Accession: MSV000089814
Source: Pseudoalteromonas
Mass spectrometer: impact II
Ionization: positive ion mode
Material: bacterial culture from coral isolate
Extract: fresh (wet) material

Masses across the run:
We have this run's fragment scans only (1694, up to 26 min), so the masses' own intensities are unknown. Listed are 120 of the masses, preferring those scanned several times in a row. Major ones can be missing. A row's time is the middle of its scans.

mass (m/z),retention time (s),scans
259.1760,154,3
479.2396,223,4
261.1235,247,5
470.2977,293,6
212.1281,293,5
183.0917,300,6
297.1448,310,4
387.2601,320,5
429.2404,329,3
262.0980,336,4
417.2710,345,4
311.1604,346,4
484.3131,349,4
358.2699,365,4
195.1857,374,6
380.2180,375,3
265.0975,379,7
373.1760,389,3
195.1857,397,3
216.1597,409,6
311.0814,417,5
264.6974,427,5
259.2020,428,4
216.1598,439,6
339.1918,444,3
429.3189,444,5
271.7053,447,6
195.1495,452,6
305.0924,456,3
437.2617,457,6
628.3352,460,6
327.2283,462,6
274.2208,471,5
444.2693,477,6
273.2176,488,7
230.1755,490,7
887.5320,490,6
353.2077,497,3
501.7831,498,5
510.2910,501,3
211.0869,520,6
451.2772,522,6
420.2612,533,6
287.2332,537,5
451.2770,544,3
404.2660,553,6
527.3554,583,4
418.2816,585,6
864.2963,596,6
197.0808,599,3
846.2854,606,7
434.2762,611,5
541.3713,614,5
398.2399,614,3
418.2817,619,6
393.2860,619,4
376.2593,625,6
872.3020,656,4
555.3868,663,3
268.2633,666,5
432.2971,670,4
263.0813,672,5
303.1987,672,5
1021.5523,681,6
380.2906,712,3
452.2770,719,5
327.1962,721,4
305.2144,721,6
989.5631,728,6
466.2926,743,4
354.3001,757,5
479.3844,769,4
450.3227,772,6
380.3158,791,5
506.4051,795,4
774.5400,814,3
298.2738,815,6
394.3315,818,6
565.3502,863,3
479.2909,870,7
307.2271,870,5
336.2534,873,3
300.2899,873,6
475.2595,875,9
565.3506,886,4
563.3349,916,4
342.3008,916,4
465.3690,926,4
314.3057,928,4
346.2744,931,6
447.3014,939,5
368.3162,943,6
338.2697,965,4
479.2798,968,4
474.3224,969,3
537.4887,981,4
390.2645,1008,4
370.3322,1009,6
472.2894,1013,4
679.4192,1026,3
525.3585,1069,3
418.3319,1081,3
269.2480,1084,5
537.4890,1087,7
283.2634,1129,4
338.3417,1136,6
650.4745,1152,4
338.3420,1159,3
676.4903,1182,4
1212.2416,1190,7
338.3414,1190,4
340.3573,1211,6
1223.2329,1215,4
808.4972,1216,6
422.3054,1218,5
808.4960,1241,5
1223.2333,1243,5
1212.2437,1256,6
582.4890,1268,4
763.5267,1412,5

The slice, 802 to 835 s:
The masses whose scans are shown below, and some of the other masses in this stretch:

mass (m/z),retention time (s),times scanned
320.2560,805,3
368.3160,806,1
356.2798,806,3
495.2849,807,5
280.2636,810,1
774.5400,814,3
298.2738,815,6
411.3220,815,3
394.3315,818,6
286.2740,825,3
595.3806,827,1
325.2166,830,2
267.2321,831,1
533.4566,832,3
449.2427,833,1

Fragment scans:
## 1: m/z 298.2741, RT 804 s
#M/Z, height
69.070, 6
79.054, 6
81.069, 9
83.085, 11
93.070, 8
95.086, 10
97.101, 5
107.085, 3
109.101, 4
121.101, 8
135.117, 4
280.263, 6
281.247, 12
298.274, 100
Tentatively the lipid NAE 16:1 (C18H35NO2, [M+H]+). (p = 0.93).
Fragment ions:
  298.274 C18H36NO2+ (precursor)
  281.247 C18H33O2+ (NH3 lost)
  280.263 C18H34NO+ (H2O lost)
  135.117 C10H15+
  121.101 C9H13+
  109.101 C8H13+
  107.085 C8H11+
  97.101 C7H13+
  95.086 C7H11+
  93.070 C7H9+
  83.085 C6H11+
  81.069 C6H9+
  79.054 C6H7+
  69.070 C5H9+

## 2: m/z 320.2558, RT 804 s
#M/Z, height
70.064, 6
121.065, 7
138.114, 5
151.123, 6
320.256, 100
Tentatively the lipid NAE 16:1 (C18H35NO2, [M+Na]+). This ion alone may not settle the call. (p = 0.89).
Fragment ions:
  320.256 C18H35NNaO2+ (precursor)
  121.065 C8H9O+
  70.064 C4H8N+

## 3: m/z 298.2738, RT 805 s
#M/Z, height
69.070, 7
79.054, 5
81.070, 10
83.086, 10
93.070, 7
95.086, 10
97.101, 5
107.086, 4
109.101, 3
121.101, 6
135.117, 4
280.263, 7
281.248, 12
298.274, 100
Tentatively the lipid NAE 16:1 (C18H35NO2, [M+H]+). (p = 0.94).
Fragment ions:
  298.274 C18H36NO2+ (precursor)
  281.248 C18H33O2+ (NH3 lost)
  280.263 C18H34NO+ (H2O lost)
  135.117 C10H15+
  121.101 C9H13+
  109.101 C8H13+
  107.086 C8H11+
  97.101 C7H13+
  95.086 C7H11+
  93.070 C7H9+
  83.086 C6H11+
  81.070 C6H9+
  79.054 C6H7+
  69.070 C5H9+

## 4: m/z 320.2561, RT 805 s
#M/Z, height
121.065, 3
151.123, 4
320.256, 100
The ion is C18H35NNaO2+. This ion alone may not settle the call.

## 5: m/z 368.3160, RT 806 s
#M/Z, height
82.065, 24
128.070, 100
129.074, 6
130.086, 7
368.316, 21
Tentative composition C22H42NO3+. (p = 0.67).
Fragment ions:
  368.316 C22H42NO3+ (precursor)
  130.086 C6H12NO2+
  128.070 C6H10NO2+
  82.065 C5H8N+
Chance of each structure for C22H41NO3 [M+H]+:
  12% 1-(2-hexyldecanoyl)piperidine-4-carboxylic acid, CCCCCCCCC(CCCCCC)C(=O)N1CCC(C(=O)O)CC1
  88% not listed

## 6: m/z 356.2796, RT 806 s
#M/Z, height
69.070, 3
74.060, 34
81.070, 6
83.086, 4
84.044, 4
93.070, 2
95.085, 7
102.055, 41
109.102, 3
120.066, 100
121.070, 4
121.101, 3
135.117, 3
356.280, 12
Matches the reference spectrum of FA 16:1 amide of threonine: C20H37NO4, ion [M+H]+. The spectrum does not separate it from FA 16:1 amide of homoserine.
Fragment ions:
  356.280 C20H38NO4+ (precursor)
  135.117 C10H15+
  121.101 C9H13+
  120.066 C4H10NO3+
  109.102 C8H13+
  102.055 C4H8NO2+
  95.085 C7H11+
  93.070 C7H9+
  84.044 C4H6NO+
  83.086 C6H11+
  81.070 C6H9+
  74.060 C3H8NO+
  69.070 C5H9+

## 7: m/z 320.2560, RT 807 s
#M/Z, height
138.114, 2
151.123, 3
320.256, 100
The ion is C18H35NNaO2+. This ion alone may not settle the call.

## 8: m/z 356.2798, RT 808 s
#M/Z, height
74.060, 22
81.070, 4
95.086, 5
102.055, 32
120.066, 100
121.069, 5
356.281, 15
Lipid FA 16:1 amide of threonine (C20H37NO4, [M+H]+), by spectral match. The isomer FA 16:1 amide of homoserine fits about as well.
Fragment ions:
  356.281 C20H38NO4+ (precursor)
  120.066 C4H10NO3+
  102.055 C4H8NO2+
  95.086 C7H11+
  81.070 C6H9+
  74.060 C3H8NO+

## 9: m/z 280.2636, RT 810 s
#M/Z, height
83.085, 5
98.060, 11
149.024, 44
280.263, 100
Tentative composition C18H34NO+.

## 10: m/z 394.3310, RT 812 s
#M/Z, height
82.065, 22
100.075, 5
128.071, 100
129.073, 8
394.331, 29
Tentative composition C24H44NO3+. (p = 0.74).
Fragment ions:
  394.331 C24H44NO3+ (precursor)
  128.071 C6H10NO2+
  100.075 C5H10NO+
  82.065 C5H8N+

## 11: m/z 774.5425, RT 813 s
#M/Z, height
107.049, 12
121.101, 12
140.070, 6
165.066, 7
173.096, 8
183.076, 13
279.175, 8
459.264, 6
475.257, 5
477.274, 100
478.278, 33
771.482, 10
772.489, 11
By mass alone: 121.101 C9H13+, 107.049 C7H7O+.

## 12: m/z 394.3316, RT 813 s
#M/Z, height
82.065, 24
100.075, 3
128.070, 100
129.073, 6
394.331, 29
Tentative composition C24H44NO3+. (p = 0.74).
Fragment ions:
  394.331 C24H44NO3+ (precursor)
  128.070 C6H10NO2+
  82.065 C5H8N+

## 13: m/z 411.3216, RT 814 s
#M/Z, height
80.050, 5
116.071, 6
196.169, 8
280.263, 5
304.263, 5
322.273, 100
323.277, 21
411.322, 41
Tentative composition C23H43N2O4+. (p = 0.73).
Fragment ions:
  411.322 C23H43N2O4+ (precursor)
  322.273 C20H36NO2+ (C3H7NO2 lost)
  304.263 C20H34NO+
  280.263 C18H34NO+
  196.169 C12H22NO+
  116.071 C5H10NO2+
  80.050 C5H6N+

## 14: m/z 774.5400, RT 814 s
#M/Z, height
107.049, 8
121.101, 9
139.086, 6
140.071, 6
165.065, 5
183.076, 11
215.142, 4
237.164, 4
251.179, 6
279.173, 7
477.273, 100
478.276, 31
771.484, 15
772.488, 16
By mass alone: 140.071 C7H10NO2+, 121.101 C9H13+.

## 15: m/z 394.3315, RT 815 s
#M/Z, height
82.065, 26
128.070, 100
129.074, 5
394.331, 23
Tentative composition C24H44NO3+. (p = 0.74).
Fragment ions:
  394.331 C24H44NO3+ (precursor)
  128.070 C6H10NO2+
  82.065 C5H8N+

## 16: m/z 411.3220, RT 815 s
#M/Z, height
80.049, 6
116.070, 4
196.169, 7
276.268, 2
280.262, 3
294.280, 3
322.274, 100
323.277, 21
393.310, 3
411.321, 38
Tentative composition C23H43N2O4+. (p = 0.73).
Fragment ions:
  411.321 C23H43N2O4+ (precursor)
  322.274 C20H36NO2+ (C3H7NO2 lost)
  196.169 C12H22NO+
  80.049 C5H6N+

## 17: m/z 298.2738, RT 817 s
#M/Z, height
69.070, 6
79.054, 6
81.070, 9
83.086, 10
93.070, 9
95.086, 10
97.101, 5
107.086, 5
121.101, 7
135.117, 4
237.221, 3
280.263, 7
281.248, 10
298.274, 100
Tentatively the lipid NAE 16:1 (C18H35NO2, [M+H]+). (p = 0.94).
Fragment ions:
  298.274 C18H36NO2+ (precursor)
  281.248 C18H33O2+ (NH3 lost)
  280.263 C18H34NO+ (H2O lost)
  237.221 C16H29O+ (C2H7NO lost)
  135.117 C10H15+
  121.101 C9H13+
  107.086 C8H11+
  97.101 C7H13+
  95.086 C7H11+
  93.070 C7H9+
  83.086 C6H11+
  81.070 C6H9+
  79.054 C6H7+
  69.070 C5H9+

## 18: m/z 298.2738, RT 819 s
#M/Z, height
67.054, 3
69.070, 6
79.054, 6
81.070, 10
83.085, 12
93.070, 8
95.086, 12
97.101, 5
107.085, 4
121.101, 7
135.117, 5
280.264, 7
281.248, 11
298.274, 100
Tentatively the lipid NAE 16:1 (C18H35NO2, [M+H]+). (p = 0.94).
Fragment ions:
  298.274 C18H36NO2+ (precursor)
  281.248 C18H33O2+ (NH3 lost)
  280.264 C18H34NO+ (H2O lost)
  135.117 C10H15+
  121.101 C9H13+
  107.085 C8H11+
  97.101 C7H13+
  95.086 C7H11+
  93.070 C7H9+
  83.085 C6H11+
  81.070 C6H9+
  79.054 C6H7+
  69.070 C5H9+
  67.054 C5H7+

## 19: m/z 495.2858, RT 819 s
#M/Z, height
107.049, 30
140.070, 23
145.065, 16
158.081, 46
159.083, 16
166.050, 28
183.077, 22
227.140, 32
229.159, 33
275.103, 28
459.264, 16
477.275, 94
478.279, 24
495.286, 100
Ion C29H39N2O5+, likely [M+H]+ of C29H38N2O5; structure open. (p = 0.96).
Fragment ions:
  495.286 C29H39N2O5+ (precursor)
  477.275 C29H37N2O4+ (H2O lost)
  459.264 C29H35N2O3+ (2 H2O lost)
  275.103 C14H15N2O4+
  229.159 C16H21O+
  227.140 C11H19N2O3+
  166.050 C8H8NO3+
  158.081 C7H12NO3+
  145.065 C10H9O+
  140.070 C7H10NO2+
  107.049 C7H7O+
Chance of each structure for C29H38N2O5 [M+H]+:
  13% Ikarugamycin epoxide, CCC1C(C)CC2C3CC4C=CC(O)=C5C(=O)NC(CCCNC(=O)C=CCC4C3C3OC3C12)C5=O
  7% Xanthobaccin C, CCC1CC2CC3C4CC=CC(=O)NCCCC5NC(=O)C(=C5O)C(=O)C=CC4CC(=O)C3C2C1C
  80% not listed

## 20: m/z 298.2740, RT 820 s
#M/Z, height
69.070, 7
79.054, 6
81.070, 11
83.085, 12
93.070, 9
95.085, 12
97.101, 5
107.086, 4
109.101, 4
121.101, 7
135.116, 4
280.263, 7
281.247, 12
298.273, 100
Tentatively the lipid NAE 16:1 (C18H35NO2, [M+H]+). (p = 0.94).
Fragment ions:
  298.273 C18H36NO2+ (precursor)
  281.247 C18H33O2+ (NH3 lost)
  280.263 C18H34NO+ (H2O lost)
  135.116 C10H15+
  121.101 C9H13+
  109.101 C8H13+
  107.086 C8H11+
  97.101 C7H13+
  95.085 C7H11+
  93.070 C7H9+
  83.085 C6H11+
  81.070 C6H9+
  79.054 C6H7+
  69.070 C5H9+

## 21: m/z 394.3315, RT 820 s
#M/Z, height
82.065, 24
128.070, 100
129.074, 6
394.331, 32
Tentative composition C24H44NO3+. (p = 0.74).
Fragment ions:
  394.331 C24H44NO3+ (precursor)
  128.070 C6H10NO2+
  82.065 C5H8N+

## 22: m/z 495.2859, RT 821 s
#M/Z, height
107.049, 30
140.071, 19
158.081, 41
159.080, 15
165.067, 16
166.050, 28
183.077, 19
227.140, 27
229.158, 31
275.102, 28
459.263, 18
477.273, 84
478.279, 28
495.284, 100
Ion C29H39N2O5+, likely [M+H]+ of C29H38N2O5; structure open. (p = 0.96).
Fragment ions:
  495.284 C29H39N2O5+ (precursor)
  477.273 C29H37N2O4+ (H2O lost)
  459.263 C29H35N2O3+ (2 H2O lost)
  275.102 C14H15N2O4+
  229.158 C16H21O+
  227.140 C11H19N2O3+
  183.077 C8H11N2O3+
  166.050 C8H8NO3+
  165.067 C8H9N2O2+
  159.080 C11H11O+
  158.081 C7H12NO3+
  140.071 C7H10NO2+
  107.049 C7H7O+
Chance of each structure for C29H38N2O5 [M+H]+:
  13% Ikarugamycin epoxide, CCC1C(C)CC2C3CC4C=CC(O)=C5C(=O)NC(CCCNC(=O)C=CCC4C3C3OC3C12)C5=O
  7% Xanthobaccin C, CCC1CC2CC3C4CC=CC(=O)NCCCC5NC(=O)C(=C5O)C(=O)C=CC4CC(=O)C3C2C1C
  80% not listed

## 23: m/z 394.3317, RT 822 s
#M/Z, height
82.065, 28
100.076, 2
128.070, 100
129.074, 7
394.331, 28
Tentative composition C24H44NO3+. (p = 0.74).
Fragment ions:
  394.331 C24H44NO3+ (precursor)
  128.070 C6H10NO2+
  82.065 C5H8N+

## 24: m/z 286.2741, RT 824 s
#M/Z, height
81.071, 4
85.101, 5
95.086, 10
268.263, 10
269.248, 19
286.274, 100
Likely Pentadecanoyl Ethanolamide, CCCCCCCCCCCCCCC(=O)NCCO or a close isomer (C17H35NO2, [M+H]+). (p = 0.84).
Fragment ions:
  286.274 C17H36NO2+ (precursor)
  269.248 C17H33O2+ (NH3 lost)
  268.263 C17H34NO+ (H2O lost)
  95.086 C7H11+
  85.101 C6H13+
  81.071 C6H9+
Chance of each structure for C17H35NO2 [M+H]+:
  13% Pentadecanoyl Ethanolamide, CCCCCCCCCCCCCCC(=O)NCCO
  87% not listed

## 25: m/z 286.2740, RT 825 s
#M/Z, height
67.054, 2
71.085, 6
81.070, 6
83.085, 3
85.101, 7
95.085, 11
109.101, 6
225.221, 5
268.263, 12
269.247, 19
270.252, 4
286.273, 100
Likely Pentadecanoyl Ethanolamide, CCCCCCCCCCCCCCC(=O)NCCO or a close isomer (C17H35NO2, [M+H]+). (p = 0.82). Likely class: Organonitrogen compounds.
Fragment ions:
  286.273 C17H36NO2+ (precursor)
  269.247 C17H33O2+ (NH3 lost)
  268.263 C17H34NO+ (H2O lost)
  225.221 C15H29O+ (C2H7NO lost)
  109.101 C8H13+
  95.085 C7H11+
  85.101 C6H13+
  83.085 C6H11+
  81.070 C6H9+
  71.085 C5H11+
  67.054 C5H7+
Chance of each structure for C17H35NO2 [M+H]+:
  12% Pentadecanoyl Ethanolamide, CCCCCCCCCCCCCCC(=O)NCCO
  88% not listed

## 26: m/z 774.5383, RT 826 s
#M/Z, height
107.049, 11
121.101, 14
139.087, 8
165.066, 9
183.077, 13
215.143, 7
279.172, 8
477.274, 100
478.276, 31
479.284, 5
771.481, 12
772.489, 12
By mass alone: 139.087 C7H11N2O+, 121.101 C9H13+, 107.049 C7H7O+.

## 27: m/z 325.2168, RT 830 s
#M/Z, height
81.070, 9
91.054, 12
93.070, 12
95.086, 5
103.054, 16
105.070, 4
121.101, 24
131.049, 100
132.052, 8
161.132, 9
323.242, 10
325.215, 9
The ion is C22H29O2+. (p = 1.00).
Fragment ions:
  325.215 C22H29O2+ (precursor)
  161.132 C12H17+
  131.049 C9H7O+
  121.101 C9H13+
  105.070 C8H9+
  103.054 C8H7+
  95.086 C7H11+
  93.070 C7H9+
  91.054 C7H7+
  81.070 C6H9+

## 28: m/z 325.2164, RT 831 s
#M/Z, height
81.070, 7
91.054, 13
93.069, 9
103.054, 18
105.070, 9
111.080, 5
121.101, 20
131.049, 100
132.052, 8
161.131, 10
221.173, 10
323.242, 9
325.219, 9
The ion is C22H29O2+. (p = 1.00).
Fragment ions:
  325.219 C22H29O2+ (precursor)
  161.131 C12H17+
  131.049 C9H7O+
  121.101 C9H13+
  111.080 C7H11O+
  105.070 C8H9+
  103.054 C8H7+
  93.069 C7H9+
  91.054 C7H7+
  81.070 C6H9+

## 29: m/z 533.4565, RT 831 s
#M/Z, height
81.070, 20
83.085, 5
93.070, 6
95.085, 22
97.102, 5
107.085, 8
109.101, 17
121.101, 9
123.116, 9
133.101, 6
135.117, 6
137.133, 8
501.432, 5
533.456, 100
Tentative composition C34H61O4+. (p = 0.58).
Fragment ions:
  533.456 C34H61O4+ (precursor)
  501.432 C33H57O3+ (CH4O lost)
  137.133 C10H17+
  135.117 C10H15+
  133.101 C10H13+
  123.116 C9H15+
  121.101 C9H13+
  109.101 C8H13+
  107.085 C8H11+
  97.102 C7H13+
  95.085 C7H11+
  93.070 C7H9+
  83.085 C6H11+
  81.070 C6H9+

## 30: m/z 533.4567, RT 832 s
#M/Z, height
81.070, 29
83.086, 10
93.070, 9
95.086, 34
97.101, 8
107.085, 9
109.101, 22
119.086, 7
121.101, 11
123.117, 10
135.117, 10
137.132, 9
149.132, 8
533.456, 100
Tentative composition C34H61O4+. (p = 0.58).
Fragment ions:
  533.456 C34H61O4+ (precursor)
  149.132 C11H17+
  137.132 C10H17+
  135.117 C10H15+
  123.117 C9H15+
  121.101 C9H13+
  119.086 C9H11+
  109.101 C8H13+
  107.085 C8H11+
  97.101 C7H13+
  95.086 C7H11+
  93.070 C7H9+
  83.086 C6H11+
  81.070 C6H9+

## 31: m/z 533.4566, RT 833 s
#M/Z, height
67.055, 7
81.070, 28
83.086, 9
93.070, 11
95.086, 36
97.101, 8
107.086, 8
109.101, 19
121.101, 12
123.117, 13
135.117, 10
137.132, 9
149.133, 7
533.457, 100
Tentative composition C34H61O4+. (p = 0.58).
Fragment ions:
  533.457 C34H61O4+ (precursor)
  149.133 C11H17+
  137.132 C10H17+
  135.117 C10H15+
  123.117 C9H15+
  121.101 C9H13+
  109.101 C8H13+
  107.086 C8H11+
  97.101 C7H13+
  95.086 C7H11+
  93.070 C7H9+
  83.086 C6H11+
  81.070 C6H9+
  67.055 C5H7+

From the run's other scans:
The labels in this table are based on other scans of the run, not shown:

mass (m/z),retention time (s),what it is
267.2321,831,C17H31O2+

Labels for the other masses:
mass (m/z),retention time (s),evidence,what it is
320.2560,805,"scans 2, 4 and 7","tentatively NAE 16:1, C18H35NO2 [M+Na]+"
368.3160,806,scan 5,tentatively C22H42NO3+
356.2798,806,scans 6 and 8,"putatively FA 16:1 amide of threonine or an isomer, C20H37NO4 [M+H]+"
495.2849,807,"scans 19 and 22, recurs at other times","probably C29H38N2O5 [M+H]+ (perhaps background, or a peak's tail)"
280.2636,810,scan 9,tentatively C18H34NO+
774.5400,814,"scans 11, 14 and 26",no label
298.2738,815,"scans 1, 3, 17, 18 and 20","tentatively NAE 16:1, C18H35NO2 [M+H]+"
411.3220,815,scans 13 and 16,tentatively C23H43N2O4+
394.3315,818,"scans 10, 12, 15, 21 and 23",tentatively C24H44NO3+
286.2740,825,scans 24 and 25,"likely Pentadecanoyl Ethanolamide or an isomer, C17H35NO2 [M+H]+"
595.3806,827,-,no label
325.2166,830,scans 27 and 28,C22H29O2+
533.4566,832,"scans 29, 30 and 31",tentatively C34H61O4+
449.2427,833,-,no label